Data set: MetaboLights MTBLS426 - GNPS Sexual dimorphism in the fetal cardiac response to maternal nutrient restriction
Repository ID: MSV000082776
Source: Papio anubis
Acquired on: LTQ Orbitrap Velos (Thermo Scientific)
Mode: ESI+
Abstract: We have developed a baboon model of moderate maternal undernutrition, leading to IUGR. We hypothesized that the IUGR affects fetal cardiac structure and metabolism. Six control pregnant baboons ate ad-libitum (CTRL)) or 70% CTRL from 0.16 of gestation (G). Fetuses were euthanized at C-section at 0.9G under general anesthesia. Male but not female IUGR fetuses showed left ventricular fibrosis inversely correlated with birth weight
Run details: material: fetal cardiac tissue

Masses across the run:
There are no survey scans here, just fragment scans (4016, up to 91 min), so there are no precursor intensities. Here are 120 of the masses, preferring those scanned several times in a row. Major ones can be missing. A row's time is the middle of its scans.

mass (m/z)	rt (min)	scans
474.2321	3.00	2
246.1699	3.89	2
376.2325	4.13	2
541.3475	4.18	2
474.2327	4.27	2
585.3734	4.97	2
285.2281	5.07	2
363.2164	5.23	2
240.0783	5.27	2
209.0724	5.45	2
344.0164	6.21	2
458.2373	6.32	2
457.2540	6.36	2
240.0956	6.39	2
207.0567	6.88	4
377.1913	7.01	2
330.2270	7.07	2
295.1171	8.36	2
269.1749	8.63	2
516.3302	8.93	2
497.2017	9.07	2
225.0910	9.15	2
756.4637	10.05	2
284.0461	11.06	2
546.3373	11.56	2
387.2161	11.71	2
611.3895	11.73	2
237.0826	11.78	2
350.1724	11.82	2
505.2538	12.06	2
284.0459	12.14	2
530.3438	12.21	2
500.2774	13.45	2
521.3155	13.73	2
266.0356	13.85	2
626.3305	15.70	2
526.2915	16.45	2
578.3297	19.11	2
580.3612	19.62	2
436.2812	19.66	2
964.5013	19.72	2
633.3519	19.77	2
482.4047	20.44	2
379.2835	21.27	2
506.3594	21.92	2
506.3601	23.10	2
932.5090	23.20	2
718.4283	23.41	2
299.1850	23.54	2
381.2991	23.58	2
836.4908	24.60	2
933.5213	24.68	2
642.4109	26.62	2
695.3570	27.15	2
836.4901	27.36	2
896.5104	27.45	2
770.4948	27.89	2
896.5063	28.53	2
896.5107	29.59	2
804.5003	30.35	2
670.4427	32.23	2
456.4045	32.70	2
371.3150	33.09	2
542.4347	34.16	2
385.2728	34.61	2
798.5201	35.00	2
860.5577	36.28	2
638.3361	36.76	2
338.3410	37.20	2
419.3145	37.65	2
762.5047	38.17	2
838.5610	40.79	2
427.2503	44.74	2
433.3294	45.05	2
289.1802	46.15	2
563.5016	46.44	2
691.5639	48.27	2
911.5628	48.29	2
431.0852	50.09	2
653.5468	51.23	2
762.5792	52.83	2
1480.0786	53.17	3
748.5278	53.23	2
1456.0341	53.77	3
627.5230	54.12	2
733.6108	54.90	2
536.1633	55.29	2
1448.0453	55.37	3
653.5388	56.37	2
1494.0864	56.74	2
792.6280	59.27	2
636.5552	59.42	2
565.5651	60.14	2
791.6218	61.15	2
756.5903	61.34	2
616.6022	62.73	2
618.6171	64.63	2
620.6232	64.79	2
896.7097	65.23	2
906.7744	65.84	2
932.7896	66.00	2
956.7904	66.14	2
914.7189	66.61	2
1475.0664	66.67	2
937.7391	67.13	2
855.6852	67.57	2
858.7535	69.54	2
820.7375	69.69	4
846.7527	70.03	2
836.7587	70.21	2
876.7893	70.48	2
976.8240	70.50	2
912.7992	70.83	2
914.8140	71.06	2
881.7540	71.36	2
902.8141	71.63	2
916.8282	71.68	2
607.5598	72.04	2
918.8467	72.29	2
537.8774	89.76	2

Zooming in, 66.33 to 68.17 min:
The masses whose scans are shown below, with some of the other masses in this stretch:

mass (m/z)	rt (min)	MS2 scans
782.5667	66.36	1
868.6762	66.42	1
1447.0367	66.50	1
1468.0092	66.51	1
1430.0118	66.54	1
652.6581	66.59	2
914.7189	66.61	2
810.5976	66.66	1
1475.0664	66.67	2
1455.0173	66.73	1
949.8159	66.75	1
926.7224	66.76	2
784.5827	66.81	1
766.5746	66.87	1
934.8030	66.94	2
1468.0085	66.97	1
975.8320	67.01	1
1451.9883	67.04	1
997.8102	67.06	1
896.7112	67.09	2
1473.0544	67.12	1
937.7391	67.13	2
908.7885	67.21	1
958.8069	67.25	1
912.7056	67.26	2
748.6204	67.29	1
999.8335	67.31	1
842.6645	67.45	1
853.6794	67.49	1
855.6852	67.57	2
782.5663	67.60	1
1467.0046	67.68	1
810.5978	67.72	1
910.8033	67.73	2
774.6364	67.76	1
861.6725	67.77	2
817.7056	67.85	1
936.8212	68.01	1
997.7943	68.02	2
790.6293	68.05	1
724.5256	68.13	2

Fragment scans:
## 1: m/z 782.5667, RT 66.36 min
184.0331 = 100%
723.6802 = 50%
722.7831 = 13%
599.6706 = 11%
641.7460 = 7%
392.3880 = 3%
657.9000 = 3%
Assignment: Ion formula probably C44H81NO8P+.

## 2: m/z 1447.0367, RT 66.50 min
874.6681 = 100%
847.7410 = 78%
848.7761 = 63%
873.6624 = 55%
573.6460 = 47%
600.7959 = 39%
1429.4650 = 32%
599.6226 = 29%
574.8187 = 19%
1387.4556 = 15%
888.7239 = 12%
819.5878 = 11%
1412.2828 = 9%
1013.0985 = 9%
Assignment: Ion formula probably C79H150NO17P2+. This scan alone may not settle the call. Much of the strong signal is not assigned to this ion.

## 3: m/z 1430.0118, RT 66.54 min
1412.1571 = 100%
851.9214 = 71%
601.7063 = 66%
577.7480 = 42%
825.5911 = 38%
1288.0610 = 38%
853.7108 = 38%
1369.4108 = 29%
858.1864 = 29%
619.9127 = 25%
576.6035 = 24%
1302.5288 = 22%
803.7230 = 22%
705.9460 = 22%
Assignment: Ion formula probably C79H147O17P2+. Another ion of the same compound would help confirm this. Much of the strong signal is not assigned to this ion.

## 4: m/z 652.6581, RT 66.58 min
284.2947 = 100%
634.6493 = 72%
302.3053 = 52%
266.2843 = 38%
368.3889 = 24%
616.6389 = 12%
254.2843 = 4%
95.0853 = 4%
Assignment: C42H86NO3+; most likely C42H85NO3 as [M+H]+. No structure assigned. (p = 0.98).
Annotated peaks: 266.2843: C18H36N+; 284.2947: C18H38NO+; 302.3053: C18H40NO2+; 368.3889: C24H50NO+; 616.6389: C42H82NO+ loss of 2 H2O; 634.6493: C42H84NO2+ loss of H2O

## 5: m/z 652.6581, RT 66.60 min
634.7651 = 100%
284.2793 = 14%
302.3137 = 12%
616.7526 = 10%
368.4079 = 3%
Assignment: Composition C42H86NO3+; not identified further. This scan alone may not settle the call. Much of the strong signal is not assigned to this ion.

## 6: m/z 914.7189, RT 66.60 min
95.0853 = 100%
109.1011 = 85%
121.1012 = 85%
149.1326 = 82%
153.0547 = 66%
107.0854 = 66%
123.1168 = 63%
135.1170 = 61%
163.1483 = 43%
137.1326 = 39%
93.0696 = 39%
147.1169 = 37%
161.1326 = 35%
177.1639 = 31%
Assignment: Ion formula probably C59H96NO6+.
Annotated peaks: 93.0696: C7H9+; 95.0853: C7H11+; 107.0854: C8H11+; 109.1011: C8H13+; 121.1012: C9H13+; 123.1168: C9H15+; 135.1170: C10H15+; 137.1326: C10H17+; 147.1169: C11H15+; 149.1326: C11H17+; 153.0547: C8H9O3+; 161.1326: C12H17+; 163.1483: C12H19+; 177.1639: C13H21+

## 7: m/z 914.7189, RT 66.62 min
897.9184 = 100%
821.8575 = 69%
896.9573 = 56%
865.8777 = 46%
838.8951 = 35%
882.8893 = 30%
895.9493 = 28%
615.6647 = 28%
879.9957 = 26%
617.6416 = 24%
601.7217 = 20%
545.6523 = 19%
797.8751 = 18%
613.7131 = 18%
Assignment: Ion formula probably C59H96NO6+. This scan alone may not settle the call. Much of the strong signal is not assigned to this ion.

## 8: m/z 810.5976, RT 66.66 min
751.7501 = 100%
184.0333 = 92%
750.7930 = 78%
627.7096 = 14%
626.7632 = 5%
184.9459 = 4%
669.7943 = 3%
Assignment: Composition C46H85NO8P+; not identified further. Much of the strong signal is not assigned to this ion.

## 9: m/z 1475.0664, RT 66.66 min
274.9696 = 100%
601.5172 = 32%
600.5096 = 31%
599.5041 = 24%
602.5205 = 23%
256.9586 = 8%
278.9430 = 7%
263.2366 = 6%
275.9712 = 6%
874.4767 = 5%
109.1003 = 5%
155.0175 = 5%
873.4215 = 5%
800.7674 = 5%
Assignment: Ion formula probably C81H154NO17P2+. Much of the strong signal is not assigned to this ion.

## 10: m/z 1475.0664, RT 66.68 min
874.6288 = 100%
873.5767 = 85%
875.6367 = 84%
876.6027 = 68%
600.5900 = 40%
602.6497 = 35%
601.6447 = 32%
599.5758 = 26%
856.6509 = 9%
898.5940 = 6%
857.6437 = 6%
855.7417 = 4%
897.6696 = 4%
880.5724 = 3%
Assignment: Ion formula probably C81H154NO17P2+. This scan alone may not settle the call. Much of the strong signal is not assigned to this ion.

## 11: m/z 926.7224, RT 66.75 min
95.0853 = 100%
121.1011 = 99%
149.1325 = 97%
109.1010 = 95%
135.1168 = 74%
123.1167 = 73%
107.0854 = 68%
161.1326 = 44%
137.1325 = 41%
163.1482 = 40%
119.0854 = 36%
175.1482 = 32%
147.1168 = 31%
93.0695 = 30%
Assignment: Ion formula probably C60H96NO6+. (p = 0.53).
Annotated peaks: 93.0695: C7H9+; 95.0853: C7H11+; 107.0854: C8H11+; 109.1010: C8H13+; 119.0854: C9H11+; 121.1011: C9H13+; 123.1167: C9H15+; 135.1168: C10H15+; 137.1325: C10H17+; 147.1168: C11H15+; 149.1325: C11H17+; 161.1326: C12H17+; 163.1482: C12H19+; 175.1482: C13H19+

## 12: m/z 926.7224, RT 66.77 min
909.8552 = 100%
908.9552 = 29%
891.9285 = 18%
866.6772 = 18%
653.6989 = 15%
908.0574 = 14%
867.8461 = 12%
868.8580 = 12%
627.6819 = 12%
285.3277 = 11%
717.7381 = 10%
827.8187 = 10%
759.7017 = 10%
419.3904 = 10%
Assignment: Ion formula probably C60H96NO6+. Much of the strong signal is not assigned to this ion.

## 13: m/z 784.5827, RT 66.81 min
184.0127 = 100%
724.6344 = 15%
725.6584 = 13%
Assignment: Ion formula probably C44H83NO8P+. (p = 0.80) Likely class: Glycerophospholipids.

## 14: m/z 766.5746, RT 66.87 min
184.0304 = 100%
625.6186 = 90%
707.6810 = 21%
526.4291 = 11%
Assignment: Ion formula probably C44H81NO7P+. Another ion of the same compound would help confirm this. (p = 0.61).
Annotated peaks: 625.6186: C43H79NO+•

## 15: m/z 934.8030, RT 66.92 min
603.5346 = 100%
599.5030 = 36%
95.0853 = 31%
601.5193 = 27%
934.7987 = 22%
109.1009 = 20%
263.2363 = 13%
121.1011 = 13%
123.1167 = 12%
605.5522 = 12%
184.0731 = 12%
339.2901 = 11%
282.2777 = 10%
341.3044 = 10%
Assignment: Ion formula probably C57H108NO8+.
Annotated peaks: 95.0853: C7H11+; 109.1009: C8H13+; 121.1011: C9H13+; 123.1167: C9H15+; 263.2363: C18H31O+; 282.2777: C18H36NO+; 339.2901: C21H39O3+; 341.3044: C21H41O3+; 601.5193: C39H69O4+; 603.5346: C39H71O4+; 605.5522: C39H73O4+; 934.7987: precursor

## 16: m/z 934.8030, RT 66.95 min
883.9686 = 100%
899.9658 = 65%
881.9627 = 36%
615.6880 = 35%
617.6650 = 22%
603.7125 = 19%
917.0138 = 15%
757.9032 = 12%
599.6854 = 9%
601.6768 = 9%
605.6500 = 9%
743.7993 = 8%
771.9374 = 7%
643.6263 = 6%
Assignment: Ion formula probably C57H108NO8+. This scan alone may not settle the call. Much of the strong signal is not assigned to this ion.

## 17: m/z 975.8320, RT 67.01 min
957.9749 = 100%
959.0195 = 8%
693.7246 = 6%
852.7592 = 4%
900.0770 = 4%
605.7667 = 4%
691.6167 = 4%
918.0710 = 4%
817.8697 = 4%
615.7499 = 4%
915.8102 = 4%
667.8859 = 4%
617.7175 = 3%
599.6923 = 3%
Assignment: Ion formula probably C59H111N2O8+. Another ion of the same compound would help confirm this. Much of the strong signal is not assigned to this ion.

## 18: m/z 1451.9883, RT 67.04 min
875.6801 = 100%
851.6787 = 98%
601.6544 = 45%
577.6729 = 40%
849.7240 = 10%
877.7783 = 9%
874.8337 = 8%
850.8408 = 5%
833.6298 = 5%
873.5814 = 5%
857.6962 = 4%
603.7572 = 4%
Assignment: Ion formula probably C81H145O17P2+. Another ion of the same compound would help confirm this. Much of the strong signal is not assigned to this ion.

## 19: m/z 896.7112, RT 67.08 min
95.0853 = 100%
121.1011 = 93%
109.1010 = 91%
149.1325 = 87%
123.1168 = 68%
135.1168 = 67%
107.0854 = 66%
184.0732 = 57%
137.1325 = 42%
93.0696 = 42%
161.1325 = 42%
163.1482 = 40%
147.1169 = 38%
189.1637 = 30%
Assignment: PC 44:3, C52H98NO8P, [M+H]+; phosphatidylcholine by its class-specific fragments.
Annotated peaks: 93.0696: C7H9+; 95.0853: C7H11+; 107.0854: C8H11+; 109.1010: C8H13+; 121.1011: C9H13+; 123.1168: C9H15+; 135.1168: C10H15+; 137.1325: C10H17+; 147.1169: C11H15+; 149.1325: C11H17+; 161.1325: C12H17+; 163.1482: C12H19+; 184.0732: C5H15NO4P+; 189.1637: C14H21+

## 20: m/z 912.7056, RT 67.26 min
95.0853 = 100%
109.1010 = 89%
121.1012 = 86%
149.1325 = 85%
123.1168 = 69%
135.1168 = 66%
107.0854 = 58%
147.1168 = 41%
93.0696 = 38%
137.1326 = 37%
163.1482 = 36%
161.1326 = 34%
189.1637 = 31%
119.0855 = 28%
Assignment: Ion formula probably C59H94NO6+. (p = 0.79).
Annotated peaks: 93.0696: C7H9+; 95.0853: C7H11+; 107.0854: C8H11+; 109.1010: C8H13+; 119.0855: C9H11+; 121.1012: C9H13+; 123.1168: C9H15+; 135.1168: C10H15+; 137.1326: C10H17+; 147.1168: C11H15+; 149.1325: C11H17+; 161.1326: C12H17+; 163.1482: C12H19+; 189.1637: C14H21+

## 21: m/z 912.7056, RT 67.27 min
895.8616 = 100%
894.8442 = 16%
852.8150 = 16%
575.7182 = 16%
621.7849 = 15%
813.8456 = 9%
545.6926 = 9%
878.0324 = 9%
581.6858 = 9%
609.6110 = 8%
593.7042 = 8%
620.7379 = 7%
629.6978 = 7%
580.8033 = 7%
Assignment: Ion formula probably C59H94NO6+. This scan alone may not settle the call. Much of the strong signal is not assigned to this ion.

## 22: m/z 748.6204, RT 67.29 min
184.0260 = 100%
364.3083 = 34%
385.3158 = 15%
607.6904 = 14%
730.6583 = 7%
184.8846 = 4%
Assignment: Ion formula probably C42H87NO7P+. This scan alone may not settle the call. Much of the strong signal is not assigned to this ion.

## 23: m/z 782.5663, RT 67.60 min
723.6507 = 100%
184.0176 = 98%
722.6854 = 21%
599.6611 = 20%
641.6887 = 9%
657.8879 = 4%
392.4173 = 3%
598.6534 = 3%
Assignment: Ion formula probably C44H81NO8P+. This scan alone may not settle the call. Much of the strong signal is not assigned to this ion.

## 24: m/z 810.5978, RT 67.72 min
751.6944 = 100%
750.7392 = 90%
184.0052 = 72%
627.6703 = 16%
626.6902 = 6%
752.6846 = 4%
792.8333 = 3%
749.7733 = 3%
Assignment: Ion formula probably C46H85NO8P+. Much of the strong signal is not assigned to this ion.

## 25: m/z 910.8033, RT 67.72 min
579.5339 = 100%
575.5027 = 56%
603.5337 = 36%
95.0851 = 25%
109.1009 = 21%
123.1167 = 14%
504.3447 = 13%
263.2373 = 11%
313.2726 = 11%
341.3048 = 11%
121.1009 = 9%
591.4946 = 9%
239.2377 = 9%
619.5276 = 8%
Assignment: Ion formula probably C55H108NO8+.
Annotated peaks: 95.0851: C7H11+; 109.1009: C8H13+; 121.1009: C9H13+; 123.1167: C9H15+; 239.2377: C16H31O+; 263.2373: C18H31O+; 313.2726: C19H37O3+; 341.3048: C21H41O3+; 579.5339: C37H71O4+

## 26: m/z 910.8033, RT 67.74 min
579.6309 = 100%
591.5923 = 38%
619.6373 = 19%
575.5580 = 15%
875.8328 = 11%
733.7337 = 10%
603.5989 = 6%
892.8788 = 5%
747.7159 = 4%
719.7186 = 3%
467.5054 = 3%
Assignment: Ion formula probably C55H108NO8+. This scan alone may not settle the call. (p = 0.78).
Annotated peaks: 619.6373: C42H83O2+

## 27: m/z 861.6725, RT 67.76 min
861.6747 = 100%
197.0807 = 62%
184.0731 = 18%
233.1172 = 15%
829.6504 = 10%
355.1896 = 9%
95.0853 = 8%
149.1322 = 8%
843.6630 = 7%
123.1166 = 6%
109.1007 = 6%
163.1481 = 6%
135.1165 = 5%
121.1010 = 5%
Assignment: Precursor loses H2O to 843.6630, CH4O to 829.6504. Fragments with one fitting formula: 163.1481 C12H19+, 149.1322 C11H17+, 135.1165 C10H15+, 123.1166 C9H15+, 121.1010 C9H13+, 109.1007 C8H13+, 95.0853 C7H11+.

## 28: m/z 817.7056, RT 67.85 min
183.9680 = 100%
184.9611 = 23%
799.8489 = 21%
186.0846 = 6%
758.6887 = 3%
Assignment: Ion formula probably C47H96N2O6P+. What was isolated is the M+2 isotope of that ion.

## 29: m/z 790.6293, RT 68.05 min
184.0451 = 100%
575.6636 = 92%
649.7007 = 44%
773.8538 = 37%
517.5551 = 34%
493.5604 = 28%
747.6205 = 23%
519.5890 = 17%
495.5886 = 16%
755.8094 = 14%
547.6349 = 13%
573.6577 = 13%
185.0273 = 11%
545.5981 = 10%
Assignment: Ion formula probably C44H89NO8P+.

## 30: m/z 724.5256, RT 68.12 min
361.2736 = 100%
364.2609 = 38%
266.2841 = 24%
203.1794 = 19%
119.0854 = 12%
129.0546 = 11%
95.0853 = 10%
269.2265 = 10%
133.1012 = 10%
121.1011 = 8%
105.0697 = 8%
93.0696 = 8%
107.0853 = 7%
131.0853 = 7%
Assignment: Composition C41H75NO7P+; not identified further. (p = 1.00).
Annotated peaks: 93.0696: C7H9+; 95.0853: C7H11+; 105.0697: C8H9+; 107.0853: C8H11+; 119.0854: C9H11+; 121.1011: C9H13+; 129.0546: C6H9O3+; 131.0853: C10H11+; 133.1012: C10H13+; 203.1794: C15H23+; 266.2841: C18H36N+; 269.2265: C20H29+; 361.2736: C23H37O3+; 364.2609: C18H39NO4P+

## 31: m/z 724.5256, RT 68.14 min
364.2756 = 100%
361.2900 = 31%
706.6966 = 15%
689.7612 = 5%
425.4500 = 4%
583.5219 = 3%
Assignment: Ion formula probably C41H75NO7P+. This scan alone may not settle the call. (p = 0.82).
Annotated peaks: 361.2900: C27H37+

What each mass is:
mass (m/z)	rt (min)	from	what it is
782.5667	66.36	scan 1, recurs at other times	tentatively C44H81NO8P+ (perhaps background, or a peak's tail)
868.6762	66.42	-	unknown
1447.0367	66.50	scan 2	tentatively C79H150NO17P2+ (the spectrum may be mixed)
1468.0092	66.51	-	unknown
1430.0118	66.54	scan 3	tentatively C79H147O17P2+ (the spectrum may be mixed)
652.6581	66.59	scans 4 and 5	probably C42H85NO3 [M+H]+
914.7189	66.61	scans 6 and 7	tentatively C59H96NO6+
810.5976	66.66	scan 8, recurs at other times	probably C46H85NO8P+ (the spectrum may be mixed) (perhaps background, or a peak's tail)
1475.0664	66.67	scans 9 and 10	tentatively C81H154NO17P2+ (the spectrum may be mixed)
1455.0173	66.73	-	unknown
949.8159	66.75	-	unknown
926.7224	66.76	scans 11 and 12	tentatively C60H96NO6+
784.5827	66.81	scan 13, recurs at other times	tentatively C44H83NO8P+ (perhaps background, or a peak's tail)
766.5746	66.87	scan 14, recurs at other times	tentatively C44H81NO7P+ (perhaps background, or a peak's tail)
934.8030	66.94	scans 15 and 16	tentatively C57H108NO8+
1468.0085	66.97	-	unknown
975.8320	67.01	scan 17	tentatively C59H111N2O8+ (the spectrum may be mixed)
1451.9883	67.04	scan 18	tentatively C81H145O17P2+ (the spectrum may be mixed)
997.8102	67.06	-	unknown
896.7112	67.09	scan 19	PC 44:3, C52H98NO8P [M+H]+
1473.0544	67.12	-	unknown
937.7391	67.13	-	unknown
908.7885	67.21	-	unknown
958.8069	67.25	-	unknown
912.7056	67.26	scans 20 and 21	tentatively C59H94NO6+
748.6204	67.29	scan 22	tentatively C42H87NO7P+ (the spectrum may be mixed)
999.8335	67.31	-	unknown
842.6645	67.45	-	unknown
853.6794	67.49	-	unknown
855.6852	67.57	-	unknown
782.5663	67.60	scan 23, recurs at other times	tentatively C44H81NO8P+ (the spectrum may be mixed) (perhaps background, or a peak's tail)
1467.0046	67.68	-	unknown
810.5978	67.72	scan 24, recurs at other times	tentatively C46H85NO8P+ (the spectrum may be mixed) (perhaps background, or a peak's tail)
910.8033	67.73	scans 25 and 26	tentatively C55H108NO8+
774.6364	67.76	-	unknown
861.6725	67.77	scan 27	unknown
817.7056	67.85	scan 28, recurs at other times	perhaps an isotope peak of C47H96N2O6P+ (perhaps background, or a peak's tail)
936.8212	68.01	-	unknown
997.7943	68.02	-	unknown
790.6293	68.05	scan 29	tentatively C44H89NO8P+
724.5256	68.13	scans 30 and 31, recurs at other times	C41H75NO7P+ (perhaps background, or a peak's tail)